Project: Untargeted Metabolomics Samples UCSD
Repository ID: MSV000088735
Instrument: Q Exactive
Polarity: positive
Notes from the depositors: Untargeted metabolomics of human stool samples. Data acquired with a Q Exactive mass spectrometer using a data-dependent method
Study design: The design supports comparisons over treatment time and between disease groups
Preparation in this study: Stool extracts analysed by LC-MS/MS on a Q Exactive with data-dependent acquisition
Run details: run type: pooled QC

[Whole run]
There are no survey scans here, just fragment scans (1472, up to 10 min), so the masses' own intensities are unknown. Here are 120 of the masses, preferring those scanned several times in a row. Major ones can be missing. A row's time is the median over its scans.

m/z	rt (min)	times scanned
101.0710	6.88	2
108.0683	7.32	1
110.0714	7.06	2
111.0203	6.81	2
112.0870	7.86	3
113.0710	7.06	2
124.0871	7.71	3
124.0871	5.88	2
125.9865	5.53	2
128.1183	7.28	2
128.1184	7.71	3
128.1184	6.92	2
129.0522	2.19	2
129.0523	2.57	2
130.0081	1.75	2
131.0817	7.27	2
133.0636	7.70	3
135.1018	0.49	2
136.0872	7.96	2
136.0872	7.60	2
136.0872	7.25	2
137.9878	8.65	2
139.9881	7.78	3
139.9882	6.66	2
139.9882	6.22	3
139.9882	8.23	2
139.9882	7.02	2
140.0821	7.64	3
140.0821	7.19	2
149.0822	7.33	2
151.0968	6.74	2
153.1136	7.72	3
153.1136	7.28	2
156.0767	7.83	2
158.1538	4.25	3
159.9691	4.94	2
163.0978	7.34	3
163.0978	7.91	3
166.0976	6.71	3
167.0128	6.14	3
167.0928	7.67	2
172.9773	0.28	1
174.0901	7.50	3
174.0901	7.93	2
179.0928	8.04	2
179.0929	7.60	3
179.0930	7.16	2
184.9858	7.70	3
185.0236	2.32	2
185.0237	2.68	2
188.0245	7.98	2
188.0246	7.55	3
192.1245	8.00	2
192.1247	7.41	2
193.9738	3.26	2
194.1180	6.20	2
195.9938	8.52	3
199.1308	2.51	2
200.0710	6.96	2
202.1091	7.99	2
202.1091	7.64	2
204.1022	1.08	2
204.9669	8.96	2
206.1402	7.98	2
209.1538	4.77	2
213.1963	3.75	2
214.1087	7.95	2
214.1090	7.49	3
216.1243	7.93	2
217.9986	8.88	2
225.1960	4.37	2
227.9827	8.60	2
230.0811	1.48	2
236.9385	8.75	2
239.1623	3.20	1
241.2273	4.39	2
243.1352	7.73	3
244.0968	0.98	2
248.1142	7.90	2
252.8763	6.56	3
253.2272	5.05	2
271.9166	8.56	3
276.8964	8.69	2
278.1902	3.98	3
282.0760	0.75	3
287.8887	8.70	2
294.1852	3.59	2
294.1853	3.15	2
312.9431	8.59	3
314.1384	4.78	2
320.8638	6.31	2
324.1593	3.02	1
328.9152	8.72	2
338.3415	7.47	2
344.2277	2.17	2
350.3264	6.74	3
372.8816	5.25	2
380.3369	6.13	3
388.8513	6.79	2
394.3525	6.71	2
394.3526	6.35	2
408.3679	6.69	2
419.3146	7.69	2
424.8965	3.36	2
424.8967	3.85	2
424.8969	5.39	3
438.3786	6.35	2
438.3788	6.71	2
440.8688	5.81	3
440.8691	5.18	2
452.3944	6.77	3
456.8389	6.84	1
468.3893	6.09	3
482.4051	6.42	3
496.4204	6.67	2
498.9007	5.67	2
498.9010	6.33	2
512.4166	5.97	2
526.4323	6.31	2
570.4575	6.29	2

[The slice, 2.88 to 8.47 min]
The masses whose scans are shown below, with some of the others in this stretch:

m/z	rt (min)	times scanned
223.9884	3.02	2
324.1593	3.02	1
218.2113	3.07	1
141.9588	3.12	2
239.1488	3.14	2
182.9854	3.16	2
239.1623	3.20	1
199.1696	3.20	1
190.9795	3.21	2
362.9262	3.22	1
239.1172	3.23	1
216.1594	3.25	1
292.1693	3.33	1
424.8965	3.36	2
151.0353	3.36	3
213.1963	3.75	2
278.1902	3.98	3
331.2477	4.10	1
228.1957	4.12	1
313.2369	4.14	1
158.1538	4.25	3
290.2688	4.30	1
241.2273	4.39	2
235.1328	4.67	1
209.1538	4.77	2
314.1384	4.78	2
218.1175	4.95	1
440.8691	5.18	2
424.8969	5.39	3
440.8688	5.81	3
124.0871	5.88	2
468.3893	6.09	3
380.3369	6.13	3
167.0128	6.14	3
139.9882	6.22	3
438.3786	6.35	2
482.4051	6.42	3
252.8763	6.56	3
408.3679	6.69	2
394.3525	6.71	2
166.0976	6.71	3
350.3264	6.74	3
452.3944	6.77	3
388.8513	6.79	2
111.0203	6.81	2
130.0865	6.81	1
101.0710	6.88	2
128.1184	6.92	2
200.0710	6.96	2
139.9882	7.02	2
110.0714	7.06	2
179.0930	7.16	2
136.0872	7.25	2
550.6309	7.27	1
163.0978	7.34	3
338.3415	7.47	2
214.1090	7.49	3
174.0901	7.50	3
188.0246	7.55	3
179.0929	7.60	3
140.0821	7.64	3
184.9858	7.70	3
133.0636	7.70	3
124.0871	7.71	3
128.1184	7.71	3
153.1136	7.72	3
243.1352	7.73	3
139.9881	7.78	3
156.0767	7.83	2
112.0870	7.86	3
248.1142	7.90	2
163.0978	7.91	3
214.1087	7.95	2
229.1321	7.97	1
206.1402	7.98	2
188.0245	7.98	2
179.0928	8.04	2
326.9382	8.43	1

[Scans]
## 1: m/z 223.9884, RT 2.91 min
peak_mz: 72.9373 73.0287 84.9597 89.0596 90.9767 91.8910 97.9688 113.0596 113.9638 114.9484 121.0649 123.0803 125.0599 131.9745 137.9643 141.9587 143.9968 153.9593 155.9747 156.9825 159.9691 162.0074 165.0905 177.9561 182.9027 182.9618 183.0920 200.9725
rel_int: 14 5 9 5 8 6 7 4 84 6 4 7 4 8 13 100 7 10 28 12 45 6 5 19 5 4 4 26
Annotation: Reads as inorganic or metal-containing ion. (p = 0.80)

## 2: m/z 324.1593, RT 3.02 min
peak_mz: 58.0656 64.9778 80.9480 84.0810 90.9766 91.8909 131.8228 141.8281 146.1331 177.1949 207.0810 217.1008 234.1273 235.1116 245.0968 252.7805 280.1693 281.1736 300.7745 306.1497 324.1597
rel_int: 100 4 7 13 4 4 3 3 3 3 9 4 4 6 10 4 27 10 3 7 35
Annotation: C20H22NO3+; most likely C20H21NO3 as [M+H]+. No structure assigned. (p = 0.76).
Fragment ions: 324.1597: precursor; 306.1497: C20H20NO2+ (H2O lost); 280.1693: C19H22NO+ (CO2 lost); 245.0968: C18H13O+; 235.1116: C17H15O+ (C3H7NO2 lost); 207.0810: C15H11O+; 84.0810: C5H10N+; 58.0656: C3H8N+
Candidates for C20H21NO3 [M+H]+, with the chance of each: CN(C)CCC=C1c2ccccc2COc2ccc(C(=O)O)cc21 40%; none of these 60%

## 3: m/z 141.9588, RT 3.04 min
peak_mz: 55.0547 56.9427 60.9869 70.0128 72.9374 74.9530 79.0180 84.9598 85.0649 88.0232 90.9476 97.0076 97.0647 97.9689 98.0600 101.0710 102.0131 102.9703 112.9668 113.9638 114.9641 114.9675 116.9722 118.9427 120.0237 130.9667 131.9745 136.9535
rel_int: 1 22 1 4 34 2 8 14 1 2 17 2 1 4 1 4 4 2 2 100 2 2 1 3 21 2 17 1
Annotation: Reads as inorganic or metal-containing ion. (p = 0.80)

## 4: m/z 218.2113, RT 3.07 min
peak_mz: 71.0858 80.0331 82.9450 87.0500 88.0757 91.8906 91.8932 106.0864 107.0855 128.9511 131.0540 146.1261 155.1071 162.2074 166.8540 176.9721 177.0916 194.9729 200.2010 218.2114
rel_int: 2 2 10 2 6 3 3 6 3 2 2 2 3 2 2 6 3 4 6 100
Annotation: Ion formula probably C12H28NO2+.

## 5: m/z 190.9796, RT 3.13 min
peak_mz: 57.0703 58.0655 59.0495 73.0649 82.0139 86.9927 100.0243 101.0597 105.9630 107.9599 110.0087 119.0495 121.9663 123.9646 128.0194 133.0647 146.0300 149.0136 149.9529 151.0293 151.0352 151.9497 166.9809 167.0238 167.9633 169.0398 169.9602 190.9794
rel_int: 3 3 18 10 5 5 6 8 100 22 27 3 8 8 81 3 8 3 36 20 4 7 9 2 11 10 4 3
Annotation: Formula: undetermined. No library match.

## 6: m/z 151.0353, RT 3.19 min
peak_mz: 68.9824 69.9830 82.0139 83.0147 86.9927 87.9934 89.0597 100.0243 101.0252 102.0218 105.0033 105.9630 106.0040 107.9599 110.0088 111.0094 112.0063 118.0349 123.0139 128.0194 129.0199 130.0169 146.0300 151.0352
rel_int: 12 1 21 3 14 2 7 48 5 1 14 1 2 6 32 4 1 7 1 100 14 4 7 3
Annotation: Probably not a sample metabolite as such: magnesium adduct ion, MgC5H7N2O2+. (p = 0.79)

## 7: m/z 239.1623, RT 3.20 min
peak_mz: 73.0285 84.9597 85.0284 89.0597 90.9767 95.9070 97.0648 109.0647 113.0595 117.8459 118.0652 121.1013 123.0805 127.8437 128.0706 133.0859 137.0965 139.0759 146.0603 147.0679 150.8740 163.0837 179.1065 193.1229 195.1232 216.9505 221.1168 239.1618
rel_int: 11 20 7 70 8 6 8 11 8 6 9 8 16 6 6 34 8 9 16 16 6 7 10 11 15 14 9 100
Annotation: Formula: undetermined. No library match.

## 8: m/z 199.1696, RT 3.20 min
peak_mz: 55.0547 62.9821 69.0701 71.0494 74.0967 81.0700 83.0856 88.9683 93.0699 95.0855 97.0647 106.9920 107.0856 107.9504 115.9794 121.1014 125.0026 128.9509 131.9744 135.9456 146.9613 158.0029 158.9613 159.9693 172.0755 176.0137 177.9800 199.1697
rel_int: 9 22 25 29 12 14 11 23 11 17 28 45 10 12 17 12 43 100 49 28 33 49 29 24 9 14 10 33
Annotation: C12H23O2+; most likely C12H22O2 as [M+H]+. No structure assigned. Much of the strong signal is not assigned to this ion.

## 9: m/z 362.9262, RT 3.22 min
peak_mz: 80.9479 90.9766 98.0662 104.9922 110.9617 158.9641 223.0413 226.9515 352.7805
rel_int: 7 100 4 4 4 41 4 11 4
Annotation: Reads as salt cluster ion. (p = 0.94)

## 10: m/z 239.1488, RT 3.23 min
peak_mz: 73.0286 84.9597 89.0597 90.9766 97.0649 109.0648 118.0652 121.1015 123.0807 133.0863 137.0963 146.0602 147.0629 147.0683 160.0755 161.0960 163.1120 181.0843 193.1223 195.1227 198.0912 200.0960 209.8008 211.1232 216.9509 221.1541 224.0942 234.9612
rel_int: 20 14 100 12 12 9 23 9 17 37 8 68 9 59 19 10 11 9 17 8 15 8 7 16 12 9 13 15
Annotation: Ion formula probably C10H23O6+.

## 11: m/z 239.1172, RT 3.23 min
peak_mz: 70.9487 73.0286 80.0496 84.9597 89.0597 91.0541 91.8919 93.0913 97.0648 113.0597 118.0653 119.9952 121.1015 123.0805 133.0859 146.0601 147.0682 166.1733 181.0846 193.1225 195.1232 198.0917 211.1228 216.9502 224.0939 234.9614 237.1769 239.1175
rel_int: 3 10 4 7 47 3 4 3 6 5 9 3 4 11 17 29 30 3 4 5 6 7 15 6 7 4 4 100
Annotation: C15H15N2O+; most likely C15H14N2O as [M+H]+. No structure assigned. This scan alone may not settle the call. (p = 0.86).
Fragment ions: 239.1175: precursor; 224.0939: C14H12N2O+•; 211.1228: C14H15N2+ (CO lost); 198.0917: C13H12NO+ (C2H3N lost); 147.0682: C9H9NO+•; 146.0601: C9H8NO+ (C6H7N lost); 123.0805: C8H11O+; 118.0653: C8H8N+; 97.0648: C6H9O+; 91.0541: C7H7+; 80.0496: C5H6N+
Candidates for C15H14N2O [M+H]+, with the chance of each: 1-methyl-3-(pyridin-4-ylmethyl)-3H-indol-2-one, CN1C(=O)C(Cc2ccncc2)c2ccccc21 9%; 1-methyl-3-(pyridin-3-ylmethyl)-3H-indol-2-one, CN1C(=O)C(Cc2cccnc2)c2ccccc21 3%; none of these 88%

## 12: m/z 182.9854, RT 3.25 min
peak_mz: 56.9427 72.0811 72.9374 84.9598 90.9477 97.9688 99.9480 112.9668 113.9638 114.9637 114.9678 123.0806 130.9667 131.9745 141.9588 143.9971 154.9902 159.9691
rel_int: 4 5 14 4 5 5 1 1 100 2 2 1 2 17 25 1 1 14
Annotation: Reads as inorganic or metal-containing ion. (p = 0.80)

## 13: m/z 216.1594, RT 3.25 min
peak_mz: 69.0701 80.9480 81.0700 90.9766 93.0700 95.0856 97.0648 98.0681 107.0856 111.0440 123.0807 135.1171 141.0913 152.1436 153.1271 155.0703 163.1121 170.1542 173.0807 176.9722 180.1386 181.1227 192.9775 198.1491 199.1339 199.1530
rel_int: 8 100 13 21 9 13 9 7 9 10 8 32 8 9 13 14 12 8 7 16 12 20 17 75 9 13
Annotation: Composition C11H22NO3+; not identified further. (p = 1.00).
Fragment ions: 199.1339: C11H19O3+ (NH3 lost); 198.1491: C11H20NO2+ (H2O lost); 181.1227: C11H17O2+ (H2O + NH3 lost); 180.1386: C11H18NO+ (2 H2O lost); 170.1542: C10H20NO+ (CH2O2 lost); 163.1121: C11H15O+ (2 H2O + NH3 lost); 153.1271: C10H17O+ (CH5NO2 lost); 152.1436: C10H18N+ (CH2O2 + H2O lost); 141.0913: C8H13O2+ (C3H9NO lost); 135.1171: C10H15+; 123.0807: C8H11O+; 111.0440: C6H7O2+; 107.0856: C8H11+; 97.0648: C6H9O+; 95.0856: C7H11+; 93.0700: C7H9+; 81.0700: C6H9+; 69.0701: C5H9+

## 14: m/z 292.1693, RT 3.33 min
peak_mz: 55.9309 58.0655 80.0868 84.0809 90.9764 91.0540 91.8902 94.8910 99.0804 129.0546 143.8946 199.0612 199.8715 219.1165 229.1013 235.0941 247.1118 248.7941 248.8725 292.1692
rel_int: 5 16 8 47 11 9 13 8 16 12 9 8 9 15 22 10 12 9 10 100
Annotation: Ion formula probably C20H22NO+. (p = 0.61).
Fragment ions: 292.1692: precursor; 247.1118: C18H15O+ (C2H7N lost); 229.1013: C18H13+; 219.1165: C17H15+ (C3H7NO lost); 99.0804: C6H11O+; 91.0540: C7H7+; 84.0809: C5H10N+; 58.0655: C3H8N+
Candidates for C20H21NO [M+H]+, with the chance of each: CN(C)CCC=C1c2ccccc2C2OC2c2ccccc21 5%; CN(C)CCC=C1c2ccccc2C=Cc2ccc(O)cc21 4%; CN(C)CCC=C1c2ccccc2C=Cc2cc(O)ccc21 4%; none of these 87%

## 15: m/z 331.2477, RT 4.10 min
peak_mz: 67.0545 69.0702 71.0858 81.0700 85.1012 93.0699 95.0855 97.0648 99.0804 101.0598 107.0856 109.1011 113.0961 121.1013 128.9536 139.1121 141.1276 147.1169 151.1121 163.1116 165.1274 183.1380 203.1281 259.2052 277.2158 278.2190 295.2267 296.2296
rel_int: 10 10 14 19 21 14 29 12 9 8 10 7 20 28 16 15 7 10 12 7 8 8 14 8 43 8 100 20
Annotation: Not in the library, but it fragments like FA 18:1;O2 offset by +15.9949 = +O. 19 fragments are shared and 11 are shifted. Likely C18H34O5, observed as [M+H]+. The scaffold is a hypothesis.
Fragment ions: 295.2267: C18H31O3+ (2 H2O lost); 277.2158: C18H29O2+ (3 H2O lost); 259.2052: C18H27O+; 203.1281: C10H19O4+; 183.1380: C11H19O2+; 165.1274: C11H17O+; 163.1116: C11H15O+; 151.1121: C10H15O+; 147.1169: C11H15+; 139.1121: C9H15O+; 121.1013: C9H13+; 113.0961: C7H13O+; 109.1011: C8H13+; 107.0856: C8H11+; 101.0598: C5H9O2+; 99.0804: C6H11O+; 97.0648: C6H9O+; 95.0855: C7H11+; 93.0699: C7H9+; 85.1012: C6H13+; 81.0700: C6H9+; 71.0858: C5H11+; 69.0702: C5H9+; 67.0545: C5H7+

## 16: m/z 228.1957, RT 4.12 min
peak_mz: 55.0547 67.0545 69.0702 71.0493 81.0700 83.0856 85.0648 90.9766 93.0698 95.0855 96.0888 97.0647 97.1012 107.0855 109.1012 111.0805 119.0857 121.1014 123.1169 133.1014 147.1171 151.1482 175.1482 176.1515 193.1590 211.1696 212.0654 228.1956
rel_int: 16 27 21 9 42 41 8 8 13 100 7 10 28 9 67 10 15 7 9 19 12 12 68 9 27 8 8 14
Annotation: Composition C13H26NO2+; not identified further. (p = 1.00). Likely class: Fatty Acyls.
Fragment ions: 228.1956: precursor; 211.1696: C13H23O2+ (NH3 lost); 193.1590: C13H21O+ (H2O + NH3 lost); 175.1482: C13H19+ (2 H2O + NH3 lost); 151.1482: C11H19+ (C2H7NO2 lost); 147.1171: C11H15+; 133.1014: C10H13+; 123.1169: C9H15+; 121.1014: C9H13+; 119.0857: C9H11+; 111.0805: C7H11O+; 109.1012: C8H13+; 107.0855: C8H11+; 97.1012: C7H13+; 97.0647: C6H9O+; 95.0855: C7H11+; 93.0698: C7H9+; 85.0648: C5H9O+; 83.0856: C6H11+; 81.0700: C6H9+; 71.0493: C4H7O+; 69.0702: C5H9+; 67.0545: C5H7+; 55.0547: C4H7+

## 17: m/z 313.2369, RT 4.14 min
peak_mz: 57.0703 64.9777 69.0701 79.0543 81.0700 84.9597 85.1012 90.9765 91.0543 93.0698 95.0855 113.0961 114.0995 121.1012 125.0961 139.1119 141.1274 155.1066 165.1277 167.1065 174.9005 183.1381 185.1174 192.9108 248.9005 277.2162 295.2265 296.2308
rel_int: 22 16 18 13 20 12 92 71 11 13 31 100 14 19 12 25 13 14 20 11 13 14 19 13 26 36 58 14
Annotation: Composition C18H33O4+; not identified further. (p = 0.99).
Fragment ions: 295.2265: C18H31O3+ (H2O lost); 277.2162: C18H29O2+ (2 H2O lost); 185.1174: C10H17O3+; 183.1381: C11H19O2+; 167.1065: C10H15O2+; 165.1277: C11H17O+; 155.1066: C9H15O2+; 141.1274: C9H17O+; 139.1119: C9H15O+; 125.0961: C8H13O+; 121.1012: C9H13+; 113.0961: C7H13O+; 95.0855: C7H11+; 93.0698: C7H9+; 91.0543: C7H7+; 85.1012: C6H13+; 81.0700: C6H9+; 79.0543: C6H7+; 69.0701: C5H9+; 57.0703: C4H9+
Candidates for C18H32O4 [M+H]+, with the chance of each: 10,12-dioxooctadecanoic acid, CCCCCCC(=O)CC(=O)CCCCCCCCC(=O)O 13%; none of these 87%

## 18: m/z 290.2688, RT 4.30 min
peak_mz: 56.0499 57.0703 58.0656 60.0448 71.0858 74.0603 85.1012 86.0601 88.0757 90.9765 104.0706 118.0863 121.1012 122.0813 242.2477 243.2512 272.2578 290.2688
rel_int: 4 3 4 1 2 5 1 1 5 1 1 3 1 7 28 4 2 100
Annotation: C16H36NO3+; most likely C16H35NO3 as [M+H]+. No structure assigned. (p = 0.90). Likely class: Organonitrogen compounds.
Fragment ions: 290.2688: precursor; 272.2578: C16H34NO2+ (H2O lost); 242.2477: C15H32NO+ (CH4O2 lost); 122.0813: C4H12NO3+; 118.0863: C5H12NO2+; 88.0757: C4H10NO+; 85.1012: C6H13+; 74.0603: C3H8NO+; 71.0858: C5H11+; 60.0448: C2H6NO+; 58.0656: C3H8N+; 57.0703: C4H9+; 56.0499: C3H6N+
Candidates for C16H35NO3 [M+H]+, with the chance of each: N,N-bis(2-hydroxyethyl)dodecan-1-amine oxide, CCCCCCCCCCCC[N+]([O-])(CCO)CCO 49%; none of these 51%

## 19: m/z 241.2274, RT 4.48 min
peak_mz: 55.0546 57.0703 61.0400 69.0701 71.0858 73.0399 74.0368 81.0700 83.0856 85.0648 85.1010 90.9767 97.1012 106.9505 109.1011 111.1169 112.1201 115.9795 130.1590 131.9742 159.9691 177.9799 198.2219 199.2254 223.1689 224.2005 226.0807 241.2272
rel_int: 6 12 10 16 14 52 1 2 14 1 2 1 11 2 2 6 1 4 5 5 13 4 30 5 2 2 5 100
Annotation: C14H29N2O+; most likely C14H28N2O as [M+H]+. No structure assigned. (p = 0.89).
Fragment ions: 241.2272: precursor; 224.2005: C14H26NO+ (NH3 lost); 198.2219: C13H28N+ (HNCO lost); 130.1590: C8H20N+; 111.1169: C8H15+; 97.1012: C7H13+; 83.0856: C6H11+; 73.0399: C2H5N2O+; 71.0858: C5H11+; 69.0701: C5H9+; 57.0703: C4H9+; 55.0546: C4H7+
Candidates for C14H28N2O [M+H]+, with the chance of each: 5,5-dipentyl-1,3-diazinan-2-one, CCCCCC1(CCCCC)CNC(=O)NC1 8%; 4-undecylimidazolidin-2-one, CCCCCCCCCCCC1CNC(=O)N1 8%; none of these 84%

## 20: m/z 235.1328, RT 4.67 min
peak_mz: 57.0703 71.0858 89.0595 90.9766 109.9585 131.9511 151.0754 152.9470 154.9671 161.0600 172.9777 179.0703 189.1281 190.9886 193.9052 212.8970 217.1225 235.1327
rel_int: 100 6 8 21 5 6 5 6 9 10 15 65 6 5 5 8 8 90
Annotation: C14H19O3+; most likely C14H18O3 as [M+H]+. No structure assigned. (p = 0.95).
Fragment ions: 235.1327: precursor; 217.1225: C14H17O2+ (H2O lost); 189.1281: C13H17O+ (CH2O2 lost); 179.0703: C10H11O3+ (C4H8 lost); 161.0600: C10H9O2+ (C4H10O lost); 151.0754: C9H11O2+ (C5H8O lost); 71.0858: C5H11+; 57.0703: C4H9+
Candidates for C14H18O3 [M+H]+, with the chance of each: 7-tert-butyl-5,8-dihydroxy-3,4-dihydro-2H-naphthalen-1-one, CC(C)(C)c1cc(O)c2c(c1O)C(=O)CCC2 9%; 1-(3-acetyl-5-tert-butyl-2-hydroxyphenyl)ethanone, CC(=O)c1cc(C(C)(C)C)cc(C(C)=O)c1O 4%; CC(C)(C)c1cc(C(=O)O)c(O)c2c1CCC2 4%; none of these 83%

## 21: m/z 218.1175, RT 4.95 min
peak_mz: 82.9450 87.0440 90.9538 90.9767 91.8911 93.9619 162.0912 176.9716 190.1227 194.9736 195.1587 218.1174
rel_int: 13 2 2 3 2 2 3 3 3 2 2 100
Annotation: Neutral losses: CO to 190.1227. Formula: undetermined. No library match.

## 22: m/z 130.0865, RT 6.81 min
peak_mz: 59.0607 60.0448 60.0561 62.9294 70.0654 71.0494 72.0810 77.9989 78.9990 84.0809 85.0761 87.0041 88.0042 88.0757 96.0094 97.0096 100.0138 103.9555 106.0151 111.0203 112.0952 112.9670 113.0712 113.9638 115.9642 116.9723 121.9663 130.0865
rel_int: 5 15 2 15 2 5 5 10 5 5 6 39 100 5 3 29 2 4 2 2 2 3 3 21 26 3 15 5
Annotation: Ion formula probably C6H12NO2+. Much of the strong signal is not assigned to this ion.

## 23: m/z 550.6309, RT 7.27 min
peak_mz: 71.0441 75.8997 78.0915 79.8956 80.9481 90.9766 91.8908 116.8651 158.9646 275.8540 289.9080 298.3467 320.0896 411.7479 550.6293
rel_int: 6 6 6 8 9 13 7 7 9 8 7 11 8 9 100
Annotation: Reads as inorganic or metal-containing ion. (p = 0.65)

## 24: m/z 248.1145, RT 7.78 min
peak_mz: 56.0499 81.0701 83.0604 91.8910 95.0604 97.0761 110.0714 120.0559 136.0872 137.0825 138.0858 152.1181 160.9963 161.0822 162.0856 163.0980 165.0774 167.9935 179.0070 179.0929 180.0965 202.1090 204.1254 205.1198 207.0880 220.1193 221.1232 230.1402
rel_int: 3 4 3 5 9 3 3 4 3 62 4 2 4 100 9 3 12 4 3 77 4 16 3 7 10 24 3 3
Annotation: Ion formula probably C11H14N5O2+. (p = 0.61).
Fragment ions: 220.1193: C10H14N5O+ (CO lost); 207.0880: C9H11N4O2+ (C2H3N lost); 202.1090: C10H12N5+ (CH2O2 lost); 179.0929: C8H11N4O+ (C3H3NO lost); 165.0774: C7H9N4O+ (C4H5NO lost); 161.0822: C8H9N4+ (C3H5NO2 lost); 137.0825: C6H9N4+; 95.0604: C5H7N2+; 81.0701: C6H9+

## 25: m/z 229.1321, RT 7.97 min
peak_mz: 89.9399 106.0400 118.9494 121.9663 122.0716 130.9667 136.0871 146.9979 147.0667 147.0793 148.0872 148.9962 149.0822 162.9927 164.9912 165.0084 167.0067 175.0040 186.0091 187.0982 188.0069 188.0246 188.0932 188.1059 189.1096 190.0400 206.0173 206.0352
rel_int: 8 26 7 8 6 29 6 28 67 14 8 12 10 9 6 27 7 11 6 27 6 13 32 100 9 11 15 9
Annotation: Formula: undetermined. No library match.

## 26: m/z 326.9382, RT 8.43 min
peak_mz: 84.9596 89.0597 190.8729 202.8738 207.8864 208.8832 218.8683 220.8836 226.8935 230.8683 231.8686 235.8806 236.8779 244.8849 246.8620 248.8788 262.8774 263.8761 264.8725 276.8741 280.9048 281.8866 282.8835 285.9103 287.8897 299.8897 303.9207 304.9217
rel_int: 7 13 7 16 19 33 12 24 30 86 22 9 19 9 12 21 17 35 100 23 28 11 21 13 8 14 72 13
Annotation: Reads as inorganic or metal-containing ion. (p = 0.80)

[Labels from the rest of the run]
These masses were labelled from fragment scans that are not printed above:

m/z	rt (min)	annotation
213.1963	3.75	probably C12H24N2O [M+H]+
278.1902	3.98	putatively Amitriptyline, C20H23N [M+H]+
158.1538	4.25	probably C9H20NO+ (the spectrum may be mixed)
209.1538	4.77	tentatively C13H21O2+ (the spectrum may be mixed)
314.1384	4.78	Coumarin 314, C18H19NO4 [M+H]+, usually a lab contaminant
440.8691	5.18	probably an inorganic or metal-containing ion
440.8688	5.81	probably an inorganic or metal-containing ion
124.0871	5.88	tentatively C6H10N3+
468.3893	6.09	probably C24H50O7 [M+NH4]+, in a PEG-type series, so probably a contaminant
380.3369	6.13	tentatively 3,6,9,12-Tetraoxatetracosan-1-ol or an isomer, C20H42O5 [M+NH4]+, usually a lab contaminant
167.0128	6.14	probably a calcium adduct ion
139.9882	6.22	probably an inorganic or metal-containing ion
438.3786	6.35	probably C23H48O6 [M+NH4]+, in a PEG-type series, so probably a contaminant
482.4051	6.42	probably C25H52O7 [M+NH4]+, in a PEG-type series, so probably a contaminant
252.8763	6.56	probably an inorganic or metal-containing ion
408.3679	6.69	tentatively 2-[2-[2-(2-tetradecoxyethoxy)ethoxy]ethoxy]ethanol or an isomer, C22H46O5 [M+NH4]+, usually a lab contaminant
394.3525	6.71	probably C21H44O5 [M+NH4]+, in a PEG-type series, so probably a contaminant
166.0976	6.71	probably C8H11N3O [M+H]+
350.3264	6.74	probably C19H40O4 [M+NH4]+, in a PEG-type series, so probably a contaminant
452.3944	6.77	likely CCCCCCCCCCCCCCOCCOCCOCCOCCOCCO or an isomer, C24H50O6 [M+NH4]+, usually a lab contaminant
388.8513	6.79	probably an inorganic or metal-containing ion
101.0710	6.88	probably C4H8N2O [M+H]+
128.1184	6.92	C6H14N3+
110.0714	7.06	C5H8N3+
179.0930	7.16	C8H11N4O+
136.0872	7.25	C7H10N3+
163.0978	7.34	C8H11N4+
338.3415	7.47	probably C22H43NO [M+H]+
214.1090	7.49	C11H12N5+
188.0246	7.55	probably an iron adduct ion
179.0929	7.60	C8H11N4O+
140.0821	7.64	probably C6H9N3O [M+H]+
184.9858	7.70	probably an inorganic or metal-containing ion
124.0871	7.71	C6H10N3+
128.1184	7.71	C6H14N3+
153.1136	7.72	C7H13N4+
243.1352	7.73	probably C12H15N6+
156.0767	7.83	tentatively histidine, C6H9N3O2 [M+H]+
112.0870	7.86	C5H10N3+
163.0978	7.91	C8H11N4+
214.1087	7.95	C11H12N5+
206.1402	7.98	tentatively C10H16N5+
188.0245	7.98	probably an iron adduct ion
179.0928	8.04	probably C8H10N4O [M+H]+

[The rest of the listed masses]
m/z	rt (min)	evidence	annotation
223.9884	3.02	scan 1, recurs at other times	probably an inorganic or metal-containing ion (perhaps background, or a peak's tail)
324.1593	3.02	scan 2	probably C20H21NO3 [M+H]+
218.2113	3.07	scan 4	tentatively C12H28NO2+
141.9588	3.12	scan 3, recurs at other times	probably an inorganic or metal-containing ion (perhaps background, or a peak's tail)
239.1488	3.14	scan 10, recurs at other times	tentatively C10H23O6+ (perhaps background, or a peak's tail)
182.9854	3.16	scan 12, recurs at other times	probably an inorganic or metal-containing ion (perhaps background, or a peak's tail)
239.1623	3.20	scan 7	no label
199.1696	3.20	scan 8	probably C12H22O2 [M+H]+ (the spectrum may be mixed)
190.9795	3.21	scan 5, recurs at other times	no label (perhaps background, or a peak's tail)
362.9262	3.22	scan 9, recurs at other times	probably a salt cluster ion (perhaps background, or a peak's tail)
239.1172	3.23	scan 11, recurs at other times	probably C15H14N2O [M+H]+ (perhaps background, or a peak's tail)
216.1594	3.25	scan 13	C11H22NO3+
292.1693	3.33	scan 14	tentatively C20H22NO+
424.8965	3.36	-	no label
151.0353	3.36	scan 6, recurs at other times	probably a magnesium adduct ion (perhaps background, or a peak's tail)
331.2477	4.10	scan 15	probably C18H34O5 [M+H]+
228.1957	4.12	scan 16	C13H26NO2+
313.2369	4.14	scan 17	C18H33O4+
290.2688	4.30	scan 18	probably C16H35NO3 [M+H]+
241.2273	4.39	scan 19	probably C14H28N2O [M+H]+
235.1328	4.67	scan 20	probably C14H18O3 [M+H]+
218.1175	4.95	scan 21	no label
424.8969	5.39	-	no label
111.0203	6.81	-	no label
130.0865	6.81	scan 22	tentatively C6H12NO2+ (the spectrum may be mixed)
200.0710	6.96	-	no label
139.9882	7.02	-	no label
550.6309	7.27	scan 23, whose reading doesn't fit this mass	no label
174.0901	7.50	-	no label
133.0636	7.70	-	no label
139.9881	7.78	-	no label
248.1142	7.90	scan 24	tentatively C11H14N5O2+
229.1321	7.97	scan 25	no label
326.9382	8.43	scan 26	probably an inorganic or metal-containing ion